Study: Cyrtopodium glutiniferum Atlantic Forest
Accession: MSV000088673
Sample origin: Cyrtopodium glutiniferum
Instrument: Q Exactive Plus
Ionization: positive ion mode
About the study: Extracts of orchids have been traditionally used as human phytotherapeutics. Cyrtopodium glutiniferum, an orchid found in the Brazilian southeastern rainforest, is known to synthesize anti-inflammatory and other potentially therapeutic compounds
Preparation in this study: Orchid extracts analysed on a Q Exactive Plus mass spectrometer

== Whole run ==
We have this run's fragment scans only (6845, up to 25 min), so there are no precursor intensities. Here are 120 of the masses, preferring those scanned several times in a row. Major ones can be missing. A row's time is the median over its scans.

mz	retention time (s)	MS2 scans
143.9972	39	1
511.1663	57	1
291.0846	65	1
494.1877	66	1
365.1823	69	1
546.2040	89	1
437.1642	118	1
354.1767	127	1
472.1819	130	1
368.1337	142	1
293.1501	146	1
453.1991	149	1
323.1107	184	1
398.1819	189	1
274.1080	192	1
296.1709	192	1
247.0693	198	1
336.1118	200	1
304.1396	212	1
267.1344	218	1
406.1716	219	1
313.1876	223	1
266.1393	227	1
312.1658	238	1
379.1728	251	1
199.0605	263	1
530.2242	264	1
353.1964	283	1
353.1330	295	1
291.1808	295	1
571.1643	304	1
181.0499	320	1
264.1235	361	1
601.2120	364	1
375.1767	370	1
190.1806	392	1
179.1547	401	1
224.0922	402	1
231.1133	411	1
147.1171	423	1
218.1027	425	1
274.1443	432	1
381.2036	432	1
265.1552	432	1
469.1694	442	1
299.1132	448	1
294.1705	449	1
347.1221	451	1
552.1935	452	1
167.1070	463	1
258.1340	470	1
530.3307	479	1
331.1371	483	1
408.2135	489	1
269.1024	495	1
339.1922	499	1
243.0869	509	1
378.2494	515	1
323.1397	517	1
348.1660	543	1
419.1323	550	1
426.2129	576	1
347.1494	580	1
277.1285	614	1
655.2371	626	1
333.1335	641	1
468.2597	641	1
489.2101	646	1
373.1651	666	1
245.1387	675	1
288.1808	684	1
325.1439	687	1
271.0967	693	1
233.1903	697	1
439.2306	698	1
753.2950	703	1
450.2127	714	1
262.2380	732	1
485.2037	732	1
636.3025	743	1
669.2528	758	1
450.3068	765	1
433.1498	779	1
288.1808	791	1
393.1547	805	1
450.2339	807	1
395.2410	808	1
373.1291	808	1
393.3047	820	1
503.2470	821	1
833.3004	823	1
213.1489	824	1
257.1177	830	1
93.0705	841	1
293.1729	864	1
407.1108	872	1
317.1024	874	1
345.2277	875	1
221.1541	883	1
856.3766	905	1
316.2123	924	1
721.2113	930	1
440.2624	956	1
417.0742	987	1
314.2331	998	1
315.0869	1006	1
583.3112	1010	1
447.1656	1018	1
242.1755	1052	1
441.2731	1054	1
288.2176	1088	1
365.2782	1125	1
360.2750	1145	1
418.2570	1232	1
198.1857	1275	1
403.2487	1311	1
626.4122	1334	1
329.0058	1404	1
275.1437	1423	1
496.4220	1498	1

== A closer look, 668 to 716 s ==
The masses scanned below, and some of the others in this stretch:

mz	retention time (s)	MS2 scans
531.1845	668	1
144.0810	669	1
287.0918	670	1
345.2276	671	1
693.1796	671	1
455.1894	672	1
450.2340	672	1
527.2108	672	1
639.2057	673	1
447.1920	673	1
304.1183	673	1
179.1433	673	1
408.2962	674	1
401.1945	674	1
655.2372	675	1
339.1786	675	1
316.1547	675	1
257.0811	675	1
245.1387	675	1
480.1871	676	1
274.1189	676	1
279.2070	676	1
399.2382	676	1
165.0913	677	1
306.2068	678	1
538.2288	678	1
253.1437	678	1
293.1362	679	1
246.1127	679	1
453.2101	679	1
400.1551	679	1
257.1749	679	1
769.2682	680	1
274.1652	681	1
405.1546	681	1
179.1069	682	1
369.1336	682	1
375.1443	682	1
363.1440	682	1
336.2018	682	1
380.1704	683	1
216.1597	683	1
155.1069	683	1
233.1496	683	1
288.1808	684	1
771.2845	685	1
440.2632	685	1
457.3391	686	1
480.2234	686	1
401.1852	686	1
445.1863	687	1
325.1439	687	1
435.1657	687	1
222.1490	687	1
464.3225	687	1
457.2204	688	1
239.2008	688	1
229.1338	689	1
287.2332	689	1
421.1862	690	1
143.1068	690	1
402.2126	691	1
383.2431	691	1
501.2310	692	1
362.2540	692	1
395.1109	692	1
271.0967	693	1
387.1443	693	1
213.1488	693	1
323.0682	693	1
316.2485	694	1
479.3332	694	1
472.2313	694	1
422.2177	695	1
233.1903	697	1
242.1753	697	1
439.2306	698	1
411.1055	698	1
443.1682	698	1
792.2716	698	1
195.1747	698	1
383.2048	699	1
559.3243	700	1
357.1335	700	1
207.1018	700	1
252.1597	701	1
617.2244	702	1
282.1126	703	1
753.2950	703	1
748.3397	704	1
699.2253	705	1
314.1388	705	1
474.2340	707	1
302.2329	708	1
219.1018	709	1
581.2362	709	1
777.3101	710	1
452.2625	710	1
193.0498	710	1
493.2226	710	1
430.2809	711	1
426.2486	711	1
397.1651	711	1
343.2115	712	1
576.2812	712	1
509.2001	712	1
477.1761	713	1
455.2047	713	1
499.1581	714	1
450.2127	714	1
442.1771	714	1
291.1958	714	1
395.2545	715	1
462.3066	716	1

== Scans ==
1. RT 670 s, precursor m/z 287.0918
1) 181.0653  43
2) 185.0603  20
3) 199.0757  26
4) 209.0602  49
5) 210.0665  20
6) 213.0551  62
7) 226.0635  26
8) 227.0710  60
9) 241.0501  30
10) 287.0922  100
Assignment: Level 4: C16H14O5 | [M+H]+.
Peaks: 181.0653 C13H9O+ | 185.0603 C12H9O2+ | 199.0757 C13H11O2+ | 209.0602 C14H9O2+ | 213.0551 C13H9O3+ | 226.0635 C14H10O3+• | 227.0710 C14H11O3+ | 241.0501 C14H9O4+ | 287.0922 C16H15O5+ (precursor)

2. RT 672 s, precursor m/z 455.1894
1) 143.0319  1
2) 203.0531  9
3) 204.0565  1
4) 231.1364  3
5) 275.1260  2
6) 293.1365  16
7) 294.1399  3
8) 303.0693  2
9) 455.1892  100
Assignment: C20H32NaO10+; most likely C20H32O10 as [M+Na]+. No structure assigned.
Peaks: 143.0319 C4H8NaO4+ | 203.0531 C6H12NaO6+ | 231.1364 C13H20NaO2+ | 275.1260 C14H20NaO4+ | 293.1365 C14H22NaO5+ | 303.0693 C10H16NaO9+ | 455.1892 C20H32NaO10+ (precursor)

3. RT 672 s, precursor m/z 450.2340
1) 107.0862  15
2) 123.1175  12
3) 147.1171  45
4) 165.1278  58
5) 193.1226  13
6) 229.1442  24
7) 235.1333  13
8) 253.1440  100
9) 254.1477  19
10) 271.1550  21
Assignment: Appears at about the same time as scan 2, and together they fit one molecule, C20H32O10, as [M+Na]+ there and [M+NH4]+ here. So this ion is probably C20H36NO10+.
Peaks: 107.0862 C8H11+ | 123.1175 C9H15+ | 147.1171 C11H15+ | 165.1278 C11H17O+ | 193.1226 C12H17O2+ | 229.1442 C12H21O4+ | 235.1333 C14H19O3+ | 253.1440 C14H21O4+ | 271.1550 C14H23O5+

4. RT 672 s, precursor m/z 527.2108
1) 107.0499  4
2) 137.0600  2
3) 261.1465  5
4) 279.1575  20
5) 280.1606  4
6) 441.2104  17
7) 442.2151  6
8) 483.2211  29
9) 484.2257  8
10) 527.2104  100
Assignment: C23H36NaO12+; most likely C23H36O12 as [M+Na]+. No structure assigned.
Peaks: 107.0499 C7H7O+ | 137.0600 C8H9O2+ | 279.1575 C14H24NaO4+ | 483.2211 C22H36NaO10+ | 527.2104 C23H36NaO12+ (precursor)

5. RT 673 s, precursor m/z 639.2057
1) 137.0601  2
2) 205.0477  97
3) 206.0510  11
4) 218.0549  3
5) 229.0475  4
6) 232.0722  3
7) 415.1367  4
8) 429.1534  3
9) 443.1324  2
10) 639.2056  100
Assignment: C31H36NaO13+; most likely C31H36O13 as [M+Na]+. No structure assigned.
Peaks: 205.0477 C9H10NaO4+ | 639.2056 C31H36NaO13+ (precursor)

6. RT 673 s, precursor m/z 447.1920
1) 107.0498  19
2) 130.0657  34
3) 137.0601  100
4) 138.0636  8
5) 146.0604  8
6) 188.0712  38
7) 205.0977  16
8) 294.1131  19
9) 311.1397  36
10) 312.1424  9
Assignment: C26H27N2O5+; most likely C26H26N2O5 as [M+H]+. No structure assigned.
Peaks: 107.0498 C7H7O+ | 130.0657 C9H8N+ | 137.0601 C8H9O2+ | 146.0604 C9H8NO+ | 188.0712 C11H10NO2+ | 205.0977 C11H13N2O2+ | 294.1131 C18H16NO3+ | 311.1397 C18H19N2O3+

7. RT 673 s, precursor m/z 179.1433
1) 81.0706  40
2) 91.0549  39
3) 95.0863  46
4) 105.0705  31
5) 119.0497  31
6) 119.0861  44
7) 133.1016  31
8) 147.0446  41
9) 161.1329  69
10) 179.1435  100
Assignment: The ion is C12H19O+.
Peaks: 81.0706 C6H9+ | 91.0549 C7H7+ | 95.0863 C7H11+ | 105.0705 C8H9+ | 119.0861 C9H11+ | 133.1016 C10H13+ | 161.1329 C12H17+ | 179.1435 C12H19O+ (precursor)

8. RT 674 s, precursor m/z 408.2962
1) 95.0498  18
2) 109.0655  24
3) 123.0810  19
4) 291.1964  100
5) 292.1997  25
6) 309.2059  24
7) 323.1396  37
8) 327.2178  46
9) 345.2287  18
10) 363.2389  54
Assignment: C20H42NO7+; most likely C20H38O7 as [M+NH4]+. No structure assigned.
Peaks: 95.0498 C6H7O+ | 109.0655 C7H9O+ | 123.0810 C8H11O+ | 291.1964 C18H27O3+ | 327.2178 C18H31O5+ | 345.2287 C18H33O6+ | 363.2389 C18H35O7+

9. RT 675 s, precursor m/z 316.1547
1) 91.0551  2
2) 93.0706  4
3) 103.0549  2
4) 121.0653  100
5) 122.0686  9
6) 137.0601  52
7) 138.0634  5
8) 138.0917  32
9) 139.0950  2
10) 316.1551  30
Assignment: The ion is C18H22NO4+. Likely class: Phenols.
Peaks: 93.0706 C7H9+ | 121.0653 C8H9O+ | 137.0601 C8H9O2+ | 138.0917 C8H12NO+ | 316.1551 C18H22NO4+ (precursor)

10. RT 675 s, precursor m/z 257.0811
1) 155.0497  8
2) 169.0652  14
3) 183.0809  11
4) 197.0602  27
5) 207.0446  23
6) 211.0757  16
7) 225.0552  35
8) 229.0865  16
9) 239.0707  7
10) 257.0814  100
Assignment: The ion is C15H13O4+.
Peaks: 155.0497 C11H7O+ | 169.0652 C12H9O+ | 183.0809 C13H11O+ | 197.0602 C13H9O2+ | 211.0757 C14H11O2+ | 225.0552 C14H9O3+ | 229.0865 C14H13O3+ | 239.0707 C15H11O3+ | 257.0814 C15H13O4+ (precursor)

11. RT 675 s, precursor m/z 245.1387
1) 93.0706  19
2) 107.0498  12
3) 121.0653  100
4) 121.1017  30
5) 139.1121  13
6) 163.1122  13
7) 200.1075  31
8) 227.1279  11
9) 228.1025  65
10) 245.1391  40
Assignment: The ion is C12H21O5+.
Peaks: 93.0706 C7H9+ | 107.0498 C7H7O+ | 121.0653 C8H9O+ | 121.1017 C9H13+ | 139.1121 C9H15O+ | 163.1122 C11H15O+ | 245.1391 C12H21O5+ (precursor)

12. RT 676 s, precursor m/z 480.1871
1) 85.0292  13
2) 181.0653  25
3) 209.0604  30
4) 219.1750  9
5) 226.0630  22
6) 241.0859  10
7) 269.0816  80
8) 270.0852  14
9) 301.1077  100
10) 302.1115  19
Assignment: C23H30NO10+; most likely C23H26O10 as [M+NH4]+. No structure assigned.
Peaks: 85.0292 C4H5O2+ | 181.0653 C13H9O+ | 209.0604 C14H9O2+ | 219.1750 C15H23O+ | 226.0630 C14H10O3+• | 269.0816 C16H13O4+ | 301.1077 C17H17O5+

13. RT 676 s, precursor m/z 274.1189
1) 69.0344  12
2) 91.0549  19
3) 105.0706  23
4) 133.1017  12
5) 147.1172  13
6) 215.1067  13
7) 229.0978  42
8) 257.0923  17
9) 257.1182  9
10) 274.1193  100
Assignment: Formula only (level 4): ion C14H16N3O3+; adduct uncertain.
Peaks: 69.0344 C4H5O+ | 91.0549 C7H7+ | 105.0706 C8H9+ | 133.1017 C10H13+ | 147.1172 C11H15+ | 215.1067 C12H13N3O+• | 229.0978 C13H13N2O2+ | 257.1182 C14H15N3O2+• | 274.1193 C14H16N3O3+ (precursor)

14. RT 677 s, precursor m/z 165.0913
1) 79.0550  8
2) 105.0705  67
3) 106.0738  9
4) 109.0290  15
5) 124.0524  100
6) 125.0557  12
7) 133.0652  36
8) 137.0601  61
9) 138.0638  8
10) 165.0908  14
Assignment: C10H13O2+; most likely C10H12O2 as [M+H]+. No structure assigned.
Peaks: 79.0550 C6H7+ | 105.0705 C8H9+ | 109.0290 C6H5O2+ | 124.0524 C7H8O2+• | 133.0652 C9H9O+ | 137.0601 C8H9O2+ | 165.0908 C10H13O2+ (precursor)

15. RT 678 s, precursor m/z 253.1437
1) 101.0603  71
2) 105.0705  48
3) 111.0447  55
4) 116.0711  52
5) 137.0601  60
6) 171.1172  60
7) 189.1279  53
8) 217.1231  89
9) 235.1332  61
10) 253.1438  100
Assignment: Precursor loses H2O to 235.1332, 2 H2O to 217.1231, CH2O2 + H2O to 189.1279. Low-mass fragments fit 116.0711 C5H10NO2+, 111.0447 C6H7O2+, 105.0705 C8H9+, 101.0603 C5H9O2+.

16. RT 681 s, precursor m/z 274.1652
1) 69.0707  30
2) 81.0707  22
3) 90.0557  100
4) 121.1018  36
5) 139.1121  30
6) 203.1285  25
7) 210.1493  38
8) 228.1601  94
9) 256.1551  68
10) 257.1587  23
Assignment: C13H24NO5+; most likely C13H23NO5 as [M+H]+. No structure assigned.
Ranked candidates for C13H23NO5 [M+H]+: 10-(1-carboxyethylamino)-10-oxodecanoic acid, CC(NC(=O)CCCCCCCCC(=O)O)C(=O)O (in silico): 21% | other: 79%
Peaks: 69.0707 C5H9+ | 81.0707 C6H9+ | 90.0557 C3H8NO2+ | 121.1018 C9H13+ | 139.1121 C9H15O+ | 203.1285 C10H19O4+ | 210.1493 C12H20NO2+ | 228.1601 C12H22NO3+ | 256.1551 C13H22NO4+

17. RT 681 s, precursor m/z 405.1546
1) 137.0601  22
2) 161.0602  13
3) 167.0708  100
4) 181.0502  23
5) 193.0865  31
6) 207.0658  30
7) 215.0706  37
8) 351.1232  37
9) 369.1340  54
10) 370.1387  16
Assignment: C21H25O8+; most likely C21H24O8 as [M+H]+. No structure assigned.
Peaks: 137.0601 C8H9O2+ | 161.0602 C10H9O2+ | 167.0708 C9H11O3+ | 181.0502 C9H9O4+ | 193.0865 C11H13O3+ | 207.0658 C11H11O4+ | 215.0706 C13H11O3+ | 369.1340 C21H21O6+

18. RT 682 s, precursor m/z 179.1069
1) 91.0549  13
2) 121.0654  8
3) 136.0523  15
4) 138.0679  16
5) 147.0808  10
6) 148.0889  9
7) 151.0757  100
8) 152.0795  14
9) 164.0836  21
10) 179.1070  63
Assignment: C11H15O2+; most likely C11H14O2 as [M+H]+. No structure assigned.
Ranked candidates for C11H14O2 [M+H]+: Methyl isoeugenol, CC=Cc1ccc(OC)c(OC)c1: 38% | other: 62%
Peaks: 91.0549 C7H7+ | 121.0654 C8H9O+ | 136.0523 C8H8O2+• | 138.0679 C8H10O2+• | 147.0808 C10H11O+ | 151.0757 C9H11O2+ | 164.0836 C10H12O2+• | 179.1070 C11H15O2+ (precursor)

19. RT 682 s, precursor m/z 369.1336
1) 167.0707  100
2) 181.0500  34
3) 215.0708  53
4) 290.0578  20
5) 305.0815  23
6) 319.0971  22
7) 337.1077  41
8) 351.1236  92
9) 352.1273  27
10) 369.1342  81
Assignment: Elutes with scan 17, and the two masses fit one molecule, C21H24O8, as [M+H]+ there and [M+H-2H2O]+ here. That would make the ion C21H21O6+.
Peaks: 167.0707 C9H11O3+ | 181.0500 C9H9O4+ | 215.0708 C13H11O3+ | 305.0815 C19H13O4+ | 351.1236 C21H19O5+ | 369.1342 C21H21O6+ (precursor)

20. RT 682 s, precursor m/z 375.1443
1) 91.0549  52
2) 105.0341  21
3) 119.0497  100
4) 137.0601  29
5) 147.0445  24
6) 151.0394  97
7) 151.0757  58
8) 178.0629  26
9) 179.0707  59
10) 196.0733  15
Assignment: C20H23O7+; most likely C20H22O7 as [M+H]+. No structure assigned.
Peaks: 91.0549 C7H7+ | 105.0341 C7H5O+ | 119.0497 C8H7O+ | 137.0601 C8H9O2+ | 147.0445 C9H7O2+ | 151.0394 C8H7O3+ | 151.0757 C9H11O2+ | 178.0629 C10H10O3+• | 179.0707 C10H11O3+ | 196.0733 C10H12O4+•

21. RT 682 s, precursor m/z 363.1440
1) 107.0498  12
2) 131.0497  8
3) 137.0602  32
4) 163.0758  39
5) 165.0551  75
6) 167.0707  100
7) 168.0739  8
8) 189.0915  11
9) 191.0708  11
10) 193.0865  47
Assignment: The ion is C19H23O7+.
Peaks: 107.0498 C7H7O+ | 131.0497 C9H7O+ | 137.0602 C8H9O2+ | 163.0758 C10H11O2+ | 165.0551 C9H9O3+ | 167.0707 C9H11O3+ | 189.0915 C12H13O2+ | 191.0708 C11H11O3+ | 193.0865 C11H13O3+

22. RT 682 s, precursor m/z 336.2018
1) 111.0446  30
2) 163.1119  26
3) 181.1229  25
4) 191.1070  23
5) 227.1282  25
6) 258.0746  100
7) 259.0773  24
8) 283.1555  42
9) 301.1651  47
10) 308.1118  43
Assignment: Precursor loses H2O + NH3 to 301.1651. Low-mass fragments fit 111.0446 C6H7O2+.

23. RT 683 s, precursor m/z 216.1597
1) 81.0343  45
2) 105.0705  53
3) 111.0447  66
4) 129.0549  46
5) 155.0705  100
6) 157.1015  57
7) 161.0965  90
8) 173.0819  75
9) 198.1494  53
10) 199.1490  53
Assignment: Ion formula probably C11H22NO3+.
Peaks: 81.0343 C5H5O+ | 105.0705 C8H9+ | 111.0447 C6H7O2+ | 129.0549 C6H9O3+ | 198.1494 C11H20NO2+

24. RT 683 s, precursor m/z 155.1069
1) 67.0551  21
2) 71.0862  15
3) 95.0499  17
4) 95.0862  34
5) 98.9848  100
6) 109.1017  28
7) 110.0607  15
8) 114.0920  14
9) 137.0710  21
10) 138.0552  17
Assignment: C9H15O2+; most likely C9H14O2 as [M+H]+. No structure assigned.

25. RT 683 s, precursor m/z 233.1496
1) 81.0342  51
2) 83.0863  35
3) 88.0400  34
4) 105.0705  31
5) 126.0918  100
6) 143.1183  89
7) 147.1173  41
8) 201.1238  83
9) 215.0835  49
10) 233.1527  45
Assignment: Precursor loses CH4O to 201.1238. Low-mass fragments fit 143.1183 C7H15N2O+, 126.0918 C7H12NO+, 88.0400 C3H6NO2+, 83.0863 C6H11+. Tentative formulas, best first: C10H21N2O4+, score 0.23.

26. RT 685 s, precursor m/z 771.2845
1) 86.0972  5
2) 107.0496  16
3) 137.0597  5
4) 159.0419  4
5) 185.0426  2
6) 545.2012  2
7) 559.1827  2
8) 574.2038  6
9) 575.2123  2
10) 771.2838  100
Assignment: Low-mass fragments fit 107.0496 C7H7O+, 86.0972 C5H12N+. Often a marker: 86.0972 (leucine or isoleucine immonium); isomers are possible.

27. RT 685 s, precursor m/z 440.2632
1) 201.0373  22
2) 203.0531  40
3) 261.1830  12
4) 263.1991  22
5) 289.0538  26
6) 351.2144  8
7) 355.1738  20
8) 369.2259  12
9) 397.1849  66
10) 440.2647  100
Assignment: Unassigned.

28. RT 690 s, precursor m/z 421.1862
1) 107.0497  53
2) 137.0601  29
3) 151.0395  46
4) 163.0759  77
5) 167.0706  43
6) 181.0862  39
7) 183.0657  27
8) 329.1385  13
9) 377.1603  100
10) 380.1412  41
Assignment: C22H29O8+; most likely C22H28O8 as [M+H]+. No structure assigned.
Ranked candidates for C22H28O8 [M+H]+: COc1ccc2c(c1)OCCOCCOc1ccc(OC)cc1OCCOCCO2: 5% | COc1cc(C2CC(O)CC(CCc3ccc(O)c(OCO)c3)O2)cc(OC)c1O: 3% | COC1=CC(C2OCC3C(c4cc(OC)c(O)c(OC)c4)OCC32)CC(OC)=C1O: 3% | other: 89%
Peaks: 107.0497 C7H7O+ | 137.0601 C8H9O2+ | 151.0395 C8H7O3+ | 163.0759 C10H11O2+ | 167.0706 C9H11O3+ | 181.0862 C10H13O3+ | 183.0657 C9H11O4+ | 377.1603 C20H25O7+

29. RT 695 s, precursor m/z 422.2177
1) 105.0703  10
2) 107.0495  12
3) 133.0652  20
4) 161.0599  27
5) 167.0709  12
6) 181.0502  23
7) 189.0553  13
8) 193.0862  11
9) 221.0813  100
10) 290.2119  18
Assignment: C22H32NO7+; most likely C22H28O7 as [M+NH4]+. No structure assigned.
Peaks: 105.0703 C8H9+ | 107.0495 C7H7O+ | 133.0652 C9H9O+ | 161.0599 C10H9O2+ | 167.0709 C9H11O3+ | 181.0502 C9H9O4+ | 189.0553 C11H9O3+ | 193.0862 C11H13O3+ | 221.0813 C12H13O4+

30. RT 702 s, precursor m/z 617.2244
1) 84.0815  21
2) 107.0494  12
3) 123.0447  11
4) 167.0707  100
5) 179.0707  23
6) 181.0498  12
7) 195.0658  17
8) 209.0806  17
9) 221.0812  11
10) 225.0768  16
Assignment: Low-mass fragments fit 123.0447 C7H7O2+, 107.0494 C7H7O+, 84.0815 C5H10N+. Often a marker: 84.0815 (lysine or pipecolate immonium); isomers are possible.

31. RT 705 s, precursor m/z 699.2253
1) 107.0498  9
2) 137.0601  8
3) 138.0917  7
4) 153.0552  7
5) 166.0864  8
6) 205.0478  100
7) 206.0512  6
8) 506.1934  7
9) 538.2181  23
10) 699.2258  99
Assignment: Low-mass fragments fit 153.0552 C8H9O3+, 138.0917 C8H12NO+, 107.0498 C7H7O+.

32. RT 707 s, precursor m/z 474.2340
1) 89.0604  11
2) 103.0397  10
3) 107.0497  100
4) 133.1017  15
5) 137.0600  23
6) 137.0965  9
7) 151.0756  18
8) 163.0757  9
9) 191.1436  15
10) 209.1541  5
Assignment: Low-mass fragments fit 137.0965 C9H13O+, 133.1017 C10H13+, 107.0497 C7H7O+, 103.0397 C4H7O3+, 89.0604 C4H9O2+.

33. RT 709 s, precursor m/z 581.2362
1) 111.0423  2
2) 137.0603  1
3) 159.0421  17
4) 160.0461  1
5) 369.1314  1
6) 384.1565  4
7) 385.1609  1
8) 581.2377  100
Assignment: [M+Na]+ of C30H38O10; best candidate, uncertain: COc1cc(CC(CO)C(CO)Cc2ccc(OC(CO)C(O)c3ccc(O)c(OC)c3)c(OC)c2)ccc1O. Likely class: Dibenzylbutane lignans.
Ranked candidates for C30H38O10 [M+Na]+: COc1cc(CC(CO)C(CO)Cc2ccc(OC(CO)C(O)c3ccc(O)c(OC)c3)c(OC)c2)ccc1O: 52% | other: 48%
Peaks: 111.0423 C4H8NaO2+ | 159.0421 C8H8NaO2+ | 384.1565 C20H25NaO6+• | 581.2377 C30H38NaO10+ (precursor)

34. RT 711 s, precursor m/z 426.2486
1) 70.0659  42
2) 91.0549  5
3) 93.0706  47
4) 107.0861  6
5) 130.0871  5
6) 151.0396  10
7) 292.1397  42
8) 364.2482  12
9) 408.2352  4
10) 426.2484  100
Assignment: Tentative formulas, best first: C22H36NO7+, score 0.84. Assuming C22H36NO7+: assigned ions: 292.1397 C12H22NO7+, 151.0396 C8H7O3+, 130.0871 C6H12NO2+, 107.0861 C8H11+, 93.0706 C7H9+, 91.0549 C7H7+, 70.0659 C4H8N+.

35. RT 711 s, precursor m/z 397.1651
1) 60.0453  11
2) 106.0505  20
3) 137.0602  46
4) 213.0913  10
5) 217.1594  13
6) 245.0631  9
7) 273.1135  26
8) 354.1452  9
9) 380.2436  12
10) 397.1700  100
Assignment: Low-mass fragments fit 106.0505 C3H8NO3+.

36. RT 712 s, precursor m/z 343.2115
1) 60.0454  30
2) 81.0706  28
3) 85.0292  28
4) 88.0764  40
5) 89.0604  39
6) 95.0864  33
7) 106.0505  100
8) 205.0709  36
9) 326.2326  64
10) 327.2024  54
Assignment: C18H31O6+; most likely C18H30O6 as [M+H]+. No structure assigned. A better scan would help confirm this.
Peaks: 81.0706 C6H9+ | 85.0292 C4H5O2+ | 89.0604 C4H9O2+ | 95.0864 C7H11+ | 205.0709 C8H13O6+

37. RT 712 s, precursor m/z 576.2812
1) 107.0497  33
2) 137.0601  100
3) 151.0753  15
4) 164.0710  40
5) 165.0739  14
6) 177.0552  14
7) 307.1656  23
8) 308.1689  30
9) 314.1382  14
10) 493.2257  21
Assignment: Comes out with scan 33, and the two masses fit one molecule, C30H38O10, as [M+Na]+ there and [M+NH4]+ here. That would make the ion C30H42NO10+.
Peaks: 107.0497 C7H7O+ | 137.0601 C8H9O2+ | 151.0753 C9H11O2+ | 164.0710 C9H10NO2+ | 177.0552 C10H9O3+ | 314.1382 C15H22O7+• | 493.2257 C29H33O7+

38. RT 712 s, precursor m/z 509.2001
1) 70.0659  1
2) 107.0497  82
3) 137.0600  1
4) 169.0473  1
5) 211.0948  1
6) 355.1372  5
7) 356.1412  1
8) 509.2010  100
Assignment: Ion formula probably C23H34NaO11+. This ion alone may not settle the call.
Peaks: 107.0497 C7H7O+ | 355.1372 C15H24NaO8+ | 509.2010 C23H34NaO11+ (precursor)

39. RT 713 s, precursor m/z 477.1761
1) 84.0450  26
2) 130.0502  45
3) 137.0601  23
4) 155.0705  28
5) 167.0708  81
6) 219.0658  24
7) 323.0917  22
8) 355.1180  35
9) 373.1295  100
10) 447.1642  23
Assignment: C24H29O10+; most likely C24H28O10 as [M+H]+. No structure assigned.
Ranked candidates for C24H28O10 [M+H]+: COc1cc(C2Oc3c(OC)cc(C=CC(=O)O)cc3C2CO)cc(OC)c1OC(CO)CO (in silico): 13% | other: 87%
Peaks: 137.0601 C8H9O2+ | 155.0705 C8H11O3+ | 167.0708 C9H11O3+ | 219.0658 C12H11O4+ | 373.1295 C20H21O7+

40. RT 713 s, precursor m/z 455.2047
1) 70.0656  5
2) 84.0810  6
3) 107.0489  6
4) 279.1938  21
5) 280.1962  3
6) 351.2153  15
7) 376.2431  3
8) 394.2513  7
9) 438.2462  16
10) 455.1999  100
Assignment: Low-mass fragments fit 84.0810 C5H10N+, 70.0656 C4H8N+. Often a marker: 84.0810 (lysine or pipecolate immonium), 70.0656 (proline immonium); isomers are possible.

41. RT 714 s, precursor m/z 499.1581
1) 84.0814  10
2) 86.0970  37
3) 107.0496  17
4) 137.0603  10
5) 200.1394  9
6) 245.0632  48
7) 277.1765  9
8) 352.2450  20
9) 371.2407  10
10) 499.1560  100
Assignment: Appears at about the same time as scan 39, and together they fit one molecule, C24H28O10, as [M+H]+ there and [M+Na]+ here. Without that clue: Low-mass fragments fit 107.0496 C7H7O+, 86.0970 C5H12N+, 84.0814 C5H10N+. Often a marker: 86.0970 (leucine or isoleucine immonium), 84.0814 (lysine or pipecolate immonium); isomers are possible.

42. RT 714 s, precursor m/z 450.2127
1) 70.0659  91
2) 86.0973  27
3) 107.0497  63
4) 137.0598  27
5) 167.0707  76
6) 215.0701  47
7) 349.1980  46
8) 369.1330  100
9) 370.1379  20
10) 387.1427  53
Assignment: Ion formula probably C23H32NO8+.
Peaks: 107.0497 C7H7O+ | 137.0598 C8H9O2+ | 167.0707 C9H11O3+

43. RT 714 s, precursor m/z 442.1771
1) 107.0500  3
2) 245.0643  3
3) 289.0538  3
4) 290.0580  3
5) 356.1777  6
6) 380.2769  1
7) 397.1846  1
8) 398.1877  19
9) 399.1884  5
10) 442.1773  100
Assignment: The ion is C19H30NaO10+. What was isolated is the M+1 isotope of that ion.

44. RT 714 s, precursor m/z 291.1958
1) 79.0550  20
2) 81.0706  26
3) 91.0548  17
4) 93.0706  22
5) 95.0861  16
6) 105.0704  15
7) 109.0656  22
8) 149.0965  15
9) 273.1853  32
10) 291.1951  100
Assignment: Precursor loses H2O to 273.1853. Low-mass fragments fit 149.0965 C10H13O+, 109.0656 C7H9O+, 105.0704 C8H9+, 95.0861 C7H11+, 93.0706 C7H9+, 91.0548 C7H7+, 81.0706 C6H9+, 79.0550 C6H7+. Often a marker: 91.0548 (benzyl or tropylium); isomers are possible.

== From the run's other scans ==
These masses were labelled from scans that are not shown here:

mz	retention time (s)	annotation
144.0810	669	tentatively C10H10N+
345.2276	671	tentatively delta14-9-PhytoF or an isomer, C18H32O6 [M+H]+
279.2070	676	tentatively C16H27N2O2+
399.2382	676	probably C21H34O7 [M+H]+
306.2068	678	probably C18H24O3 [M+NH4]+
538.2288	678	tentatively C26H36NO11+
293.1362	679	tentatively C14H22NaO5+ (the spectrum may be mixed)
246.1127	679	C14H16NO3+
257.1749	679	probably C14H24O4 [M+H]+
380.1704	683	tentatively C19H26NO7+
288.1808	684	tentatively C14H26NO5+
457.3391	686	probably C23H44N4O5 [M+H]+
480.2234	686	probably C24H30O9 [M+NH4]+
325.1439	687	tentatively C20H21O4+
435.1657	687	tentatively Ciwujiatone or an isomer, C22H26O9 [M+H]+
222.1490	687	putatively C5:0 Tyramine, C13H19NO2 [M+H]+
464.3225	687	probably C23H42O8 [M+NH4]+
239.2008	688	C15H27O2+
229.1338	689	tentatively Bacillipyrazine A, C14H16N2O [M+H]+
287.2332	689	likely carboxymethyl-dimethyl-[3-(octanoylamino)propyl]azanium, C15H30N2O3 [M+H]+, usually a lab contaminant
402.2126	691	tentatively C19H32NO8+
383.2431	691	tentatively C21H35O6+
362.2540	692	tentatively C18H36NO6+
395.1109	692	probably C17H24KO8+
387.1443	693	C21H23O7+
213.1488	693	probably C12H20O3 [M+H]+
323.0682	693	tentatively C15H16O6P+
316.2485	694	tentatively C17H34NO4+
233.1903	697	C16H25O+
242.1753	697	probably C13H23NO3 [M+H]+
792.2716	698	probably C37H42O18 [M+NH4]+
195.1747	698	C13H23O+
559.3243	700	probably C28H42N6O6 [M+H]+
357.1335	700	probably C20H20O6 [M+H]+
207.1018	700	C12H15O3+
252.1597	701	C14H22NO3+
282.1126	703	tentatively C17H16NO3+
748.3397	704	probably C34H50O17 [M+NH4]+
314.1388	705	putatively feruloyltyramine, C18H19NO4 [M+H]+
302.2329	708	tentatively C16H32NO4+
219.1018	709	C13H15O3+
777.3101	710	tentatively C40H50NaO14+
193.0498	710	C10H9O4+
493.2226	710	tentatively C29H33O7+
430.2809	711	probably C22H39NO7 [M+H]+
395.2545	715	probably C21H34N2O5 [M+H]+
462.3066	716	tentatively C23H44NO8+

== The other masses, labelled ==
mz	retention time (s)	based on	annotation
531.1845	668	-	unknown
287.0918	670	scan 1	probably C16H14O5 [M+H]+
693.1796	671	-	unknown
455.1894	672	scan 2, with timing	probably [M+Na]+ of the molecule that gives 450.2340 (C20H32O10)
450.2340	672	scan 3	probably C20H32O10 [M+NH4]+
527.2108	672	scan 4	probably C23H36O12 [M+Na]+
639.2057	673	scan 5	probably C31H36O13 [M+Na]+
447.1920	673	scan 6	probably C26H26N2O5 [M+H]+
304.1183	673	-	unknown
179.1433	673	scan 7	C12H19O+
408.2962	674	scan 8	probably C20H38O7 [M+NH4]+
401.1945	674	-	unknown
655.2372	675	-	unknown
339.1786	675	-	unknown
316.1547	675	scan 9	C18H22NO4+
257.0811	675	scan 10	C15H13O4+
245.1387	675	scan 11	C12H21O5+
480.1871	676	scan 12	probably C23H26O10 [M+NH4]+
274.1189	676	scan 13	C14H16N3O3+
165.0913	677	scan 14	probably C10H12O2 [M+H]+
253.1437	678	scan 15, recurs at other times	unknown (perhaps background, or a peak's tail)
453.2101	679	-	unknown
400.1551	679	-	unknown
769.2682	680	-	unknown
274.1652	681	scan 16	probably C13H23NO5 [M+H]+
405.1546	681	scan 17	probably C21H24O8 [M+H]+
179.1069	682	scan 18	probably C11H14O2 [M+H]+
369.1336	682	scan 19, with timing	probably [M+H-2H2O]+ of the molecule that gives 405.1546 (C21H24O8)
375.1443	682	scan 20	probably C20H22O7 [M+H]+
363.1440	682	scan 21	C19H23O7+
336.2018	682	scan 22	unknown
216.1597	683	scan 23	tentatively C11H22NO3+
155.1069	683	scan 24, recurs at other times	probably C9H14O2 [M+H]+ (perhaps background, or a peak's tail)
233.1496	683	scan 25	unknown
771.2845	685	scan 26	unknown
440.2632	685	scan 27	unknown
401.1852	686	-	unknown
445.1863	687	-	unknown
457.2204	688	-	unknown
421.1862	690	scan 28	probably C22H28O8 [M+H]+
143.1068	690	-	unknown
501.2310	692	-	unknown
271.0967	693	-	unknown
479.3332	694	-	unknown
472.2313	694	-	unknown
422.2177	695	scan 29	probably C22H28O7 [M+NH4]+
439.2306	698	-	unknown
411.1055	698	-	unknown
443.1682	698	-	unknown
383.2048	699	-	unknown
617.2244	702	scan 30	unknown
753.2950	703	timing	probably [M+Na]+ of the molecule that gives 748.3397 (C34H50O17)
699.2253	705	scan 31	unknown
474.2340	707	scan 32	unknown
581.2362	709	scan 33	tentatively COc1cc(CC(CO)C(CO)Cc2ccc(OC(CO)C(O)c3ccc(O)c(OC)c3)c(OC)c2)ccc1O, C30H38O10 [M+Na]+
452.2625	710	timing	probably [M+Na]+ of the molecule that gives 430.2809 (C22H39NO7)
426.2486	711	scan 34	unknown
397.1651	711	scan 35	unknown
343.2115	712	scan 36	probably C18H30O6 [M+H]+
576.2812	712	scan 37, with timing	probably [M+NH4]+ of the molecule that gives 581.2362 (C30H38O10)
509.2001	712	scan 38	tentatively C23H34NaO11+
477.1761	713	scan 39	probably C24H28O10 [M+H]+
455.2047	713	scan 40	unknown
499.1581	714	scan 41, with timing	probably [M+Na]+ of the molecule that gives 477.1761 (C24H28O10)
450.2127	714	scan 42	tentatively C23H32NO8+
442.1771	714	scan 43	perhaps an isotope peak of C19H30NaO10+
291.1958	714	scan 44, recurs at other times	unknown (perhaps background, or a peak's tail)

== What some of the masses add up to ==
- At 672 s, 2 masses probably come from one molecule, C20H32O10: 450.2340 [M+NH4]+ and 455.1894 [M+Na]+.
- At 681 s, 2 masses probably come from one molecule, C21H24O8: 405.1546 [M+H]+ and 369.1336 [M+H-2H2O]+.
- At 704 s, 2 masses probably come from one molecule, C34H50O17: 748.3397 [M+NH4]+ and 753.2950 [M+Na]+.
- At 709 s, 2 masses probably come from one molecule, tentatively COc1cc(CC(CO)C(CO)Cc2ccc(OC(CO)C(O)c3ccc(O)c(OC)c3)c(OC)c2)ccc1O (C30H38O10): 581.2362 [M+Na]+ and 576.2812 [M+NH4]+.
- At 711 s, 2 masses probably come from one molecule, C22H39NO7: 430.2809 [M+H]+ and 452.2625 [M+Na]+.
- At 713 s, 2 masses probably come from one molecule, C24H28O10: 477.1761 [M+H]+ and 499.1581 [M+Na]+.